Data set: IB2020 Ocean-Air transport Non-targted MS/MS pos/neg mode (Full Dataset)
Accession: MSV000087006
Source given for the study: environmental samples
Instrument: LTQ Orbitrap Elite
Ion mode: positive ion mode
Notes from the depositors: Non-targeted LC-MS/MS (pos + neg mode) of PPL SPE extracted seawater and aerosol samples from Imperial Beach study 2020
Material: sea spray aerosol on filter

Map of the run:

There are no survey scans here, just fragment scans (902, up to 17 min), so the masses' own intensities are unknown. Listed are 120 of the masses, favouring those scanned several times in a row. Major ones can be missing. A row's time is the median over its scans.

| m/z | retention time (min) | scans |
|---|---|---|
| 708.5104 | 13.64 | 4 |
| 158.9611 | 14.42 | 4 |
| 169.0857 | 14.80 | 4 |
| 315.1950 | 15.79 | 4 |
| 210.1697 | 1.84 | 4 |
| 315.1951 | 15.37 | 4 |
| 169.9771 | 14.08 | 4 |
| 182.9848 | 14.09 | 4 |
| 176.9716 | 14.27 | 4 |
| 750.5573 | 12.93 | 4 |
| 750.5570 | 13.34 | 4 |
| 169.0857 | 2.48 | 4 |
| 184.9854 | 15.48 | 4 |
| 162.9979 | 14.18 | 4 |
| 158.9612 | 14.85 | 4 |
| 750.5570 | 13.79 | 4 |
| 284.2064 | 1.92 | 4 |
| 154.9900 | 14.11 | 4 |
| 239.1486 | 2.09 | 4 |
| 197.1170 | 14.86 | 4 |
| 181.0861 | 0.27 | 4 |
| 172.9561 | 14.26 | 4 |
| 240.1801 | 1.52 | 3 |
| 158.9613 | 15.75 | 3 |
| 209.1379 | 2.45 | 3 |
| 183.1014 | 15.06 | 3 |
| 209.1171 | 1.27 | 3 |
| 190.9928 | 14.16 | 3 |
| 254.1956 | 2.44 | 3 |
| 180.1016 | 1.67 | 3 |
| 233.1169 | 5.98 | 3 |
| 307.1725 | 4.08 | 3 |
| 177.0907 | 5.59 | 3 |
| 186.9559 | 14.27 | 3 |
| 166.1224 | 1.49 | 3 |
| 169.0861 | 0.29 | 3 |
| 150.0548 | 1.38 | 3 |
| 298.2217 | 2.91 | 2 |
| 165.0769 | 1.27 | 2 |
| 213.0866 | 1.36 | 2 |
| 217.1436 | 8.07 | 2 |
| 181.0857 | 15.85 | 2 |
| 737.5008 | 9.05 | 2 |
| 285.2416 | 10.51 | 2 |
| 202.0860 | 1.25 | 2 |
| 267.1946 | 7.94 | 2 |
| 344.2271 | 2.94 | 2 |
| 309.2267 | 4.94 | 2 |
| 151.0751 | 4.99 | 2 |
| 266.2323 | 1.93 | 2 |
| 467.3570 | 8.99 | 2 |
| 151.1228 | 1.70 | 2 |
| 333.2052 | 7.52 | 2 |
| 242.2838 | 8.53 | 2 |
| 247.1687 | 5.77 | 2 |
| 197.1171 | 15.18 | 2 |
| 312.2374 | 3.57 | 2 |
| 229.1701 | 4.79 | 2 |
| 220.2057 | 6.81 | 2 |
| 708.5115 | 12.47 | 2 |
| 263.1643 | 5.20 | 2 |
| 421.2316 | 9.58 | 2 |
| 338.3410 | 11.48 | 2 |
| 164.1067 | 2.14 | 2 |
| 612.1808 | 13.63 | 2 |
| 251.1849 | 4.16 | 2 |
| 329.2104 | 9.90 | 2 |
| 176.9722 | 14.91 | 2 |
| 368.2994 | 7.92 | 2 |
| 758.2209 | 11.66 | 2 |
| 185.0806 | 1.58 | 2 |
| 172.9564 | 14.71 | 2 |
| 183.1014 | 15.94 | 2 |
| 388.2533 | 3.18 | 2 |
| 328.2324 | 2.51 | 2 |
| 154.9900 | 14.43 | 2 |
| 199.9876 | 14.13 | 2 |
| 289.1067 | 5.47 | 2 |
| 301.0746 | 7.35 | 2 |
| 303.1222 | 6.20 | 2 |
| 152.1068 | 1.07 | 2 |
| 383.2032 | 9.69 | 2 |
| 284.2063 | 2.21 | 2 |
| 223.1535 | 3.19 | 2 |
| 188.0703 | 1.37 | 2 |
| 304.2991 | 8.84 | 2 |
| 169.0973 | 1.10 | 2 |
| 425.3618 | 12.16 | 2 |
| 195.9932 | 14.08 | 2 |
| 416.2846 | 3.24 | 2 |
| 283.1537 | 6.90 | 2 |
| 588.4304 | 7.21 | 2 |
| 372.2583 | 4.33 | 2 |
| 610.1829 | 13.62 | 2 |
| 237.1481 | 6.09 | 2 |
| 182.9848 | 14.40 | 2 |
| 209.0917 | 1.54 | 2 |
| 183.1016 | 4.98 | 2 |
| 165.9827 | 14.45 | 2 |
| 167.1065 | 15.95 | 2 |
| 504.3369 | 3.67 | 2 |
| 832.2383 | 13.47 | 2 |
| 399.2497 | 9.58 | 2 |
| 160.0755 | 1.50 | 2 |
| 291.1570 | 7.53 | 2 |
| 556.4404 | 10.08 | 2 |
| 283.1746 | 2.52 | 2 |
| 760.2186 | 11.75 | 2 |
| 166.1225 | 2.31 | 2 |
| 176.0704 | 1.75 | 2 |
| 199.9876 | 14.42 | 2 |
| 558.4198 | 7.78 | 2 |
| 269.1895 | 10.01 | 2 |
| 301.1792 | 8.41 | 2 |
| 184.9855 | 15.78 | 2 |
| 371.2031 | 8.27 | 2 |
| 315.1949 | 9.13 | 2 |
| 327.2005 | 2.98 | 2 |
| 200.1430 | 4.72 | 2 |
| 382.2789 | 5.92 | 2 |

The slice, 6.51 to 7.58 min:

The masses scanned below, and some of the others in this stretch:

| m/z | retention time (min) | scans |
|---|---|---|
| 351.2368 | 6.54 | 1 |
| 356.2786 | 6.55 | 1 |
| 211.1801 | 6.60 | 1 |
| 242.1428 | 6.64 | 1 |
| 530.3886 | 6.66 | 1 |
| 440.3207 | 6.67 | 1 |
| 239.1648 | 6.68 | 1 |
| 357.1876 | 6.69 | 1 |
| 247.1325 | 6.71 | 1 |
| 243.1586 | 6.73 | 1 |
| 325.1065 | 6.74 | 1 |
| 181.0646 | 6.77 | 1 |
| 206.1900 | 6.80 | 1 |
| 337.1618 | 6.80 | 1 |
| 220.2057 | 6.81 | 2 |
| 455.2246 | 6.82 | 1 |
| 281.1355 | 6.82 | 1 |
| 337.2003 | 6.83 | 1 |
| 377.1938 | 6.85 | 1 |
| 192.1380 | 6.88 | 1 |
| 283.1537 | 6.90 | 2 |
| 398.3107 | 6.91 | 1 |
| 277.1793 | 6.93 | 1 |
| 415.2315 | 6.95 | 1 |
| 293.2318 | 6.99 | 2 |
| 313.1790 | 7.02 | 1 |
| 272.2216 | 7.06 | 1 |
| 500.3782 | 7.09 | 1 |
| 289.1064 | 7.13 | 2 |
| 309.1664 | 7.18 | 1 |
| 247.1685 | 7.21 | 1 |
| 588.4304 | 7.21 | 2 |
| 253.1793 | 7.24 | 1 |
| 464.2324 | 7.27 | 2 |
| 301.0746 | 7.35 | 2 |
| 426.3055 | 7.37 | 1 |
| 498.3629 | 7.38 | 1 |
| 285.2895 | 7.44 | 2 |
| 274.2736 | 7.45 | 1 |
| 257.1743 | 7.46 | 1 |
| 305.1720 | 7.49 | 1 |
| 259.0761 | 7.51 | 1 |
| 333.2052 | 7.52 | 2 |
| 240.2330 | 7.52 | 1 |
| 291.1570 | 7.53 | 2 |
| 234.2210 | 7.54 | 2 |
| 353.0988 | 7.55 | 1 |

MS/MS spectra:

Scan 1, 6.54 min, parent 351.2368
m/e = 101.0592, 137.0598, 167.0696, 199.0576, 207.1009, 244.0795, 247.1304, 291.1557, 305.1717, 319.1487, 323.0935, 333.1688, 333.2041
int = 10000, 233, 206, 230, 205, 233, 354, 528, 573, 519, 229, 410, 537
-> The ion is C17H35O7+. Another ion of the same compound would help confirm this. (p = 0.93).
Peak formulas, by exact mass:
101.0592 C5H9O2+

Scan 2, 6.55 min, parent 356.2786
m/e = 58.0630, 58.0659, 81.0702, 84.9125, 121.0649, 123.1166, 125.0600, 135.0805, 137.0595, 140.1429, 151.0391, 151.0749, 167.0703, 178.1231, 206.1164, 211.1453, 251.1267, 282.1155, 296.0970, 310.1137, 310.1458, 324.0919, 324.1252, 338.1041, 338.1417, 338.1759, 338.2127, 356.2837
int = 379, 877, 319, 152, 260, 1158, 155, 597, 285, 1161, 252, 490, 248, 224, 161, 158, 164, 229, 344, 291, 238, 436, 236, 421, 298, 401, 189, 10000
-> Fragments with one fitting formula: 151.0749 C9H11O2+, 140.1429 C9H18N+, 137.0595 C8H9O2+, 135.0805 C9H11O+, 123.1166 C9H15+, 121.0649 C8H9O+. Formula: undetermined. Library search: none.

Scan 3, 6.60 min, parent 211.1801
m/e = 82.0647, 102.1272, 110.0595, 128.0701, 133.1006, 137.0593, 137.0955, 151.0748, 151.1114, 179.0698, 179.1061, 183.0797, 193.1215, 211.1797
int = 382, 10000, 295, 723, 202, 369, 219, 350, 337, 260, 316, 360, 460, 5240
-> Likely formula C12H22N2O ([M+H]+, ion C12H23N2O+). (p = 0.89).
Peak formulas, by exact mass:
102.1272 C6H16N+
211.1797 precursor
Possible structures for C12H22N2O [M+H]+ (probability):
CCCCCCNC(=O)CCCCC#N (in silico): 20%
not listed: 80%

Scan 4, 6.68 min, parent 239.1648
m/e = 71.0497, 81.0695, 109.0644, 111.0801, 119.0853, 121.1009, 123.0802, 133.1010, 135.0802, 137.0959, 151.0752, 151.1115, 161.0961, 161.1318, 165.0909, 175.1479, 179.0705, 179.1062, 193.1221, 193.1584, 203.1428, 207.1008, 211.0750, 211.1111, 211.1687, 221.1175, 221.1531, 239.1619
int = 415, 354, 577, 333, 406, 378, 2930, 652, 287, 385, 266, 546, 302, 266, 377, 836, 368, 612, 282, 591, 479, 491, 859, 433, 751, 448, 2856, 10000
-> Neutral losses: H2O to 221.1531, CO to 211.1687, CH2O2 to 193.1584, CH2O2 + H2O to 175.1479. Fragments with one fitting formula: 165.0909 C10H13O2+, 161.1318 C12H17+, 151.1115 C10H15O+, 151.0752 C9H11O2+, 137.0959 C9H13O+, 135.0802 C9H11O+, 133.1010 C10H13+, 123.0802 C8H11O+, 121.1009 C9H13+, 119.0853 C9H11+, 111.0801 C7H11O+, 109.0644 C7H9O+, 81.0695 C6H9+. Formula: undetermined. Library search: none.

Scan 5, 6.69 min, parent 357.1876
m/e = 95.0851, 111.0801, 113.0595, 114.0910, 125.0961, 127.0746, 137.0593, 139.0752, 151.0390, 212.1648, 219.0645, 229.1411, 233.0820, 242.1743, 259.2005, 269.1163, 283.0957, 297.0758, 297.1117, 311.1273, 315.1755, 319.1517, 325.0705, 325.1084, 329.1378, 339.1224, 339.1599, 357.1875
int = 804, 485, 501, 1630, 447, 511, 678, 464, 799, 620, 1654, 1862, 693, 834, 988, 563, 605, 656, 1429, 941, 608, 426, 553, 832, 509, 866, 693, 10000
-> Tentative composition C16H30NaO7+. This scan alone may not settle the call.

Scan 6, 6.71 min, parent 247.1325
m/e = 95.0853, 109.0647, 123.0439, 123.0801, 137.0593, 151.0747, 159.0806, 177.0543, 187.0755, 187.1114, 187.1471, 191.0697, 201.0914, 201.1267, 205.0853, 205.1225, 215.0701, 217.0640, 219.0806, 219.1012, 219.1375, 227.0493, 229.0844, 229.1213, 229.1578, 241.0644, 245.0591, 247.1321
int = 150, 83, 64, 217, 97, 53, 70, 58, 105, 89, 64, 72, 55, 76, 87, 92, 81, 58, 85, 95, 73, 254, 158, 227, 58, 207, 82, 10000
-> The ion is C15H19O3+. (p = 0.99).
Peak formulas, by exact mass:
95.0853 C7H11+
109.0647 C7H9O+
123.0439 C7H7O2+
123.0801 C8H11O+
137.0593 C8H9O2+
151.0747 C9H11O2+ (loss of C6H8O)
159.0806 C11H11O+ (loss of C4H8O2)
177.0543 C10H9O3+ (loss of C5H10)
187.0755 C12H11O2+ (loss of C3H8O)
187.1114 C13H15O+ (loss of C2H4O2)
191.0697 C11H11O3+ (loss of C4H8)
201.0914 C13H13O2+ (loss of C2H6O)
201.1267 C14H17O+ (loss of CH2O2)
205.0853 C12H13O3+ (loss of C3H6)
205.1225 C13H17O2+ (loss of C2H2O)
219.1012 C13H15O3+ (loss of C2H4)
219.1375 C14H19O2+ (loss of CO)
229.1213 C15H17O2+ (loss of H2O)
247.1321 precursor

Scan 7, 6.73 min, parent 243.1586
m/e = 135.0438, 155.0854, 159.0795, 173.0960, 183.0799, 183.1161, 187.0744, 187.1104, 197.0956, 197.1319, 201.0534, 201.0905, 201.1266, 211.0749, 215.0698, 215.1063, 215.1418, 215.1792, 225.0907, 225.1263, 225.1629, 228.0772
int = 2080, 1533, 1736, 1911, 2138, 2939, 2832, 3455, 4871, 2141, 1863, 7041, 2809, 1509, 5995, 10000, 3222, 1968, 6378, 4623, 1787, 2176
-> Tentative composition C13H23O4+. Another ion of the same compound would help confirm this.

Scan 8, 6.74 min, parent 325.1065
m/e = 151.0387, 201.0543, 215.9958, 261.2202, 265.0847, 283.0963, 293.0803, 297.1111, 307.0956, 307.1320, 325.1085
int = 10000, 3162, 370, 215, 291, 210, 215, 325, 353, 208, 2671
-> The ion is C19H17O5+. (p = 1.00).
Peak formulas, by exact mass:
151.0387 C8H7O3+
201.0543 C12H9O3+
325.1085 precursor

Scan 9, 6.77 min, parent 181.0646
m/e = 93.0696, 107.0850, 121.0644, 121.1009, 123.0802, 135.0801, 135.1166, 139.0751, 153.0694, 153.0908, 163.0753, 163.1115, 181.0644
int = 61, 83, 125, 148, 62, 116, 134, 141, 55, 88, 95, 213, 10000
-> Tentative composition C13H9O+. This spectrum alone may not be enough to confirm it.

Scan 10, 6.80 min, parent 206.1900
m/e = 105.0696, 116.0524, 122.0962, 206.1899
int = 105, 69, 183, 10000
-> Likely formula C14H23N ([M+H]+, ion C14H24N+). (p = 0.86).
Peak formulas, by exact mass:
105.0696 C8H9+
122.0962 C8H12N+ (loss of C6H12)
206.1899 precursor

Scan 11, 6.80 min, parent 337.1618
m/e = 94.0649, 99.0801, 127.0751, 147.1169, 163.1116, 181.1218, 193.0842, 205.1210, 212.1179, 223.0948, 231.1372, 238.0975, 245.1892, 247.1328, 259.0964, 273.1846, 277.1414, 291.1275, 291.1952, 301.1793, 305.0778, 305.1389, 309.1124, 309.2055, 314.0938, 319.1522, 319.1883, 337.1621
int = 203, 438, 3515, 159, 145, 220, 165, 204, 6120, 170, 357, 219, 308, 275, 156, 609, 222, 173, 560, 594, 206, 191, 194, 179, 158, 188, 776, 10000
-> Tentative composition C16H26NaO6+. This scan alone may not settle the call.

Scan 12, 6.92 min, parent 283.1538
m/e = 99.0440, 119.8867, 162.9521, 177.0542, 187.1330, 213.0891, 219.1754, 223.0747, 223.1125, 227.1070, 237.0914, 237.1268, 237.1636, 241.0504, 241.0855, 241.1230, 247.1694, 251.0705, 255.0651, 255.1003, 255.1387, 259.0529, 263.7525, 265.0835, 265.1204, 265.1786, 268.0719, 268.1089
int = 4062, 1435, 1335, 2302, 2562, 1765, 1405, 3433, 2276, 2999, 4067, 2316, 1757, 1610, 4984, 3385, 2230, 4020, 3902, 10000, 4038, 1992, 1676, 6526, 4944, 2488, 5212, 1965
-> Reads as calcium adduct ion (CaC10H26N3O2Na+). (p = 0.51)

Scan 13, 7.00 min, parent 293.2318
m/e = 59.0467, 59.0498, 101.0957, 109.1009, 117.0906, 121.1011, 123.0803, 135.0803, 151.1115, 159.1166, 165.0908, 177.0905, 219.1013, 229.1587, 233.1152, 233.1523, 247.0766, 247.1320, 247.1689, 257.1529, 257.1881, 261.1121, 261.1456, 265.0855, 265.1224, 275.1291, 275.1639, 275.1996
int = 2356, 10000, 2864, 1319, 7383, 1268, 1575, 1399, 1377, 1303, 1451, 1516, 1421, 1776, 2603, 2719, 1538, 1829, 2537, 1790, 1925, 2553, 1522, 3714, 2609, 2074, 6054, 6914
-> Likely formula C15H32O5 ([M+H]+, ion C15H33O5+).

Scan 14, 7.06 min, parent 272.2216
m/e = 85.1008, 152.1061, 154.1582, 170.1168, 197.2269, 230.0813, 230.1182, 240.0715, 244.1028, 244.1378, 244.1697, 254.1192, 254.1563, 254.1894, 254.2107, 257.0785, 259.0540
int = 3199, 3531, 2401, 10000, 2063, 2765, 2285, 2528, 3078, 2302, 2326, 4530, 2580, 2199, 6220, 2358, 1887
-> The ion is C15H30NO3+.

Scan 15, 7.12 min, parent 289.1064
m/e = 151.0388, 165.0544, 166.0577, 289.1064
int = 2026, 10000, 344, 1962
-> Likely formula C16H16O5 ([M+H]+, ion C16H17O5+). (p = 0.81).
Peak formulas, by exact mass:
151.0388 C8H7O3+
165.0544 C9H9O3+
289.1064 precursor
Possible structures for C16H16O5 [M+H]+ (probability):
COc1cc(C)c(C(=O)c2c(O)cc(C)cc2O)c(O)c1: 8%
COc1cccc(OCC(=O)c2ccc(O)c(C)c2O)c1: 4%
not listed: 88%

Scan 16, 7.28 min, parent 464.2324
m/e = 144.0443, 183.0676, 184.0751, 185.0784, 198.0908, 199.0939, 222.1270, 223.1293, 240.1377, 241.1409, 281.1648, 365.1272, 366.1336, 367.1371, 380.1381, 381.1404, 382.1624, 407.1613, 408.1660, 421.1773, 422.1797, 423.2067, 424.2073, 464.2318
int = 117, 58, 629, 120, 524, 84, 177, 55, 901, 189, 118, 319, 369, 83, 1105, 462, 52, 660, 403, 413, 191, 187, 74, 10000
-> Formula candidates: C30H30N3O2+, score 0.47. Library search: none.

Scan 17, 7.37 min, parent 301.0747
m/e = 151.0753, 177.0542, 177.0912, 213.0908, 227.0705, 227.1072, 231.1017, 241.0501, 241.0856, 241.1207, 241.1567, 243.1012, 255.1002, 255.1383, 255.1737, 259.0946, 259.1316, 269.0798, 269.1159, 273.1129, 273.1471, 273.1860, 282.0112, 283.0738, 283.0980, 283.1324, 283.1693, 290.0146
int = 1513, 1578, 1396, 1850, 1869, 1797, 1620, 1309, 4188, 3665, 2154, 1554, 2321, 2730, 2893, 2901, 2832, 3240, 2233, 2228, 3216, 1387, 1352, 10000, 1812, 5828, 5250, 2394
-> Reads as calcium adduct ion (CaC12H20NO3Cl+). (p = 0.58)

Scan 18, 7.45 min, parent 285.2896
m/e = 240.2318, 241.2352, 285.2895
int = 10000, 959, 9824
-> Tentatively N-[3-(Dimethylamino)propyl]dodecanamide, CCCCCCCCCCCC(=O)NCCCN(C)C or a related isomer (C17H36N2O, [M+H]+). (p = 0.54).
Peak formulas, by exact mass:
240.2318 C15H30NO+ (loss of C2H7N)
285.2895 precursor
Possible structures for C17H36N2O [M+H]+ (probability):
N-[3-(Dimethylamino)propyl]dodecanamide, CCCCCCCCCCCC(=O)NCCCN(C)C: 47%
N-[2-(dimethylamino)ethyl]tridecanamide, CCCCCCCCCCCCC(=O)NCCN(C)C: 8%
N-[3-(ethylamino)propyl]dodecanamide, CCCCCCCCCCCC(=O)NCCCNCC: 4%
not listed: 41%

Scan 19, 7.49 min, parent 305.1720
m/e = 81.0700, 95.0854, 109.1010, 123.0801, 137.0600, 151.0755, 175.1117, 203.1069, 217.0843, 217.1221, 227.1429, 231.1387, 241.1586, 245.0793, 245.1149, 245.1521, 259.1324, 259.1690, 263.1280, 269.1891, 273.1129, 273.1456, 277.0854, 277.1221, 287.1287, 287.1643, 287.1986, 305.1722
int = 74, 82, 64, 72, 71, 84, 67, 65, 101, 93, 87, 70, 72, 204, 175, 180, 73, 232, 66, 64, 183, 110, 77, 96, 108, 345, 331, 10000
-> Neutral losses: CH4O to 273.1456. Fragments with one fitting formula: 123.0801 C8H11O+, 109.1010 C8H13+, 95.0854 C7H11+, 81.0700 C6H9+. Formula: undetermined. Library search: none.

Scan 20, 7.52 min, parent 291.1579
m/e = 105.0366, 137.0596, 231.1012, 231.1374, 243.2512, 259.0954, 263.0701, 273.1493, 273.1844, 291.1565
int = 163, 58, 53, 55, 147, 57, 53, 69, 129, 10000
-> Tentative composition C17H23O4+. This scan alone may not settle the call.

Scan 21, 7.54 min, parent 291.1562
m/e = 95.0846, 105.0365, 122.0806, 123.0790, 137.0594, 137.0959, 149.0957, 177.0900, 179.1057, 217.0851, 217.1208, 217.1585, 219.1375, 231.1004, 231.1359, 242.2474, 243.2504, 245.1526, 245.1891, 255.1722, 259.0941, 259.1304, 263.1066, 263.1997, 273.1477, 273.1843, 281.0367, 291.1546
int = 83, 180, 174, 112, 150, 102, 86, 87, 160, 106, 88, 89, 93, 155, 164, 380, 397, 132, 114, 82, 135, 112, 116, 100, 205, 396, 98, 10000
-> Tentative composition C15H24NaO4+. May be an in-source fragment.

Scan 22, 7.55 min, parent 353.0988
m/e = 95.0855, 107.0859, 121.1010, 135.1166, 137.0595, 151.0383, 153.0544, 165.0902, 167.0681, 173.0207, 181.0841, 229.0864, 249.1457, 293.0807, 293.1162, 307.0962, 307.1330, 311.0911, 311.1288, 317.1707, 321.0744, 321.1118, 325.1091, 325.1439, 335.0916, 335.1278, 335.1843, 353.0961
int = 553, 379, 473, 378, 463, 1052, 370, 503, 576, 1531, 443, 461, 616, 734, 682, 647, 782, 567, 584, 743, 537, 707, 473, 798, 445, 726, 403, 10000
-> Tentative composition C18H18NaO6+.

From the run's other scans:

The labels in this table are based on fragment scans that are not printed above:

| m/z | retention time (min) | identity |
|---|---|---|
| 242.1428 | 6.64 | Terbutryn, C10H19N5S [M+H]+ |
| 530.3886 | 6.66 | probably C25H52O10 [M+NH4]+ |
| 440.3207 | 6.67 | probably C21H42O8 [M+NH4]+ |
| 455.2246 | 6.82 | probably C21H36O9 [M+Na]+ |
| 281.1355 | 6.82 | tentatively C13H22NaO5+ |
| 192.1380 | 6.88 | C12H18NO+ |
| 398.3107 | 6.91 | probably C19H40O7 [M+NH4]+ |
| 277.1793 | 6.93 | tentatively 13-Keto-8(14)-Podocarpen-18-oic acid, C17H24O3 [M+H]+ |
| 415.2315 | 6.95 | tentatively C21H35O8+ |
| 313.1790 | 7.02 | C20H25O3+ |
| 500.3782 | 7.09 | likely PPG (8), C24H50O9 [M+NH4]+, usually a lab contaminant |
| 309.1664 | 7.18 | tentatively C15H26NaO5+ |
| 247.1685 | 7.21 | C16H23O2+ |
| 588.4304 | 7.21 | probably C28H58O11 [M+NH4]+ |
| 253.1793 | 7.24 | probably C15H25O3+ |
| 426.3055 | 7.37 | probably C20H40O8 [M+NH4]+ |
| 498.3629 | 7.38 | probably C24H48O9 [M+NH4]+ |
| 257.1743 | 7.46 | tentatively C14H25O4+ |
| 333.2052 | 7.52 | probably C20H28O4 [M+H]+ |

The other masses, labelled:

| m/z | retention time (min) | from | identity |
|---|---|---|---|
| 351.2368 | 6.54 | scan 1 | probably C17H35O7+ |
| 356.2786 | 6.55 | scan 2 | unassigned |
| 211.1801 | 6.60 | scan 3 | probably C12H22N2O [M+H]+ |
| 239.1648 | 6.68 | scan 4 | unassigned |
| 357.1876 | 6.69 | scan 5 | tentatively C16H30NaO7+ |
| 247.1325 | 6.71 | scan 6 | C15H19O3+ |
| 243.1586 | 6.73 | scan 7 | tentatively C13H23O4+ |
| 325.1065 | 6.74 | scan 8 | C19H17O5+ |
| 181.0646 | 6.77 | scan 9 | tentatively C13H9O+ |
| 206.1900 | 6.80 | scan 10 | probably C14H23N [M+H]+ |
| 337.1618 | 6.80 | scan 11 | tentatively C16H26NaO6+ |
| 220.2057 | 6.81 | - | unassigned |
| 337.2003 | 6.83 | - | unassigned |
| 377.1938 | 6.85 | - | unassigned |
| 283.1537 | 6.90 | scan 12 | probably a calcium adduct ion |
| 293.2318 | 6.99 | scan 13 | probably C15H32O5 [M+H]+ |
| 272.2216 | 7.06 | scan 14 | probably C15H30NO3+ |
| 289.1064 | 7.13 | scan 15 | probably C16H16O5 [M+H]+ |
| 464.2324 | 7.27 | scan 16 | unassigned |
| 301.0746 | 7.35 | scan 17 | probably a calcium adduct ion |
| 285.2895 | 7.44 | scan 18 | tentatively N-[3-(Dimethylamino)propyl]dodecanamide or an isomer, C17H36N2O [M+H]+, usually a lab contaminant |
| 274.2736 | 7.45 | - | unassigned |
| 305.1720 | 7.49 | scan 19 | unassigned |
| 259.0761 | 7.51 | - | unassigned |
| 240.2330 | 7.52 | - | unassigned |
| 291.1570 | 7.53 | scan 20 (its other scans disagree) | tentatively C17H23O4+ |
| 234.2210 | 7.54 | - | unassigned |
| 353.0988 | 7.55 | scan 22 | tentatively C18H18NaO6+ |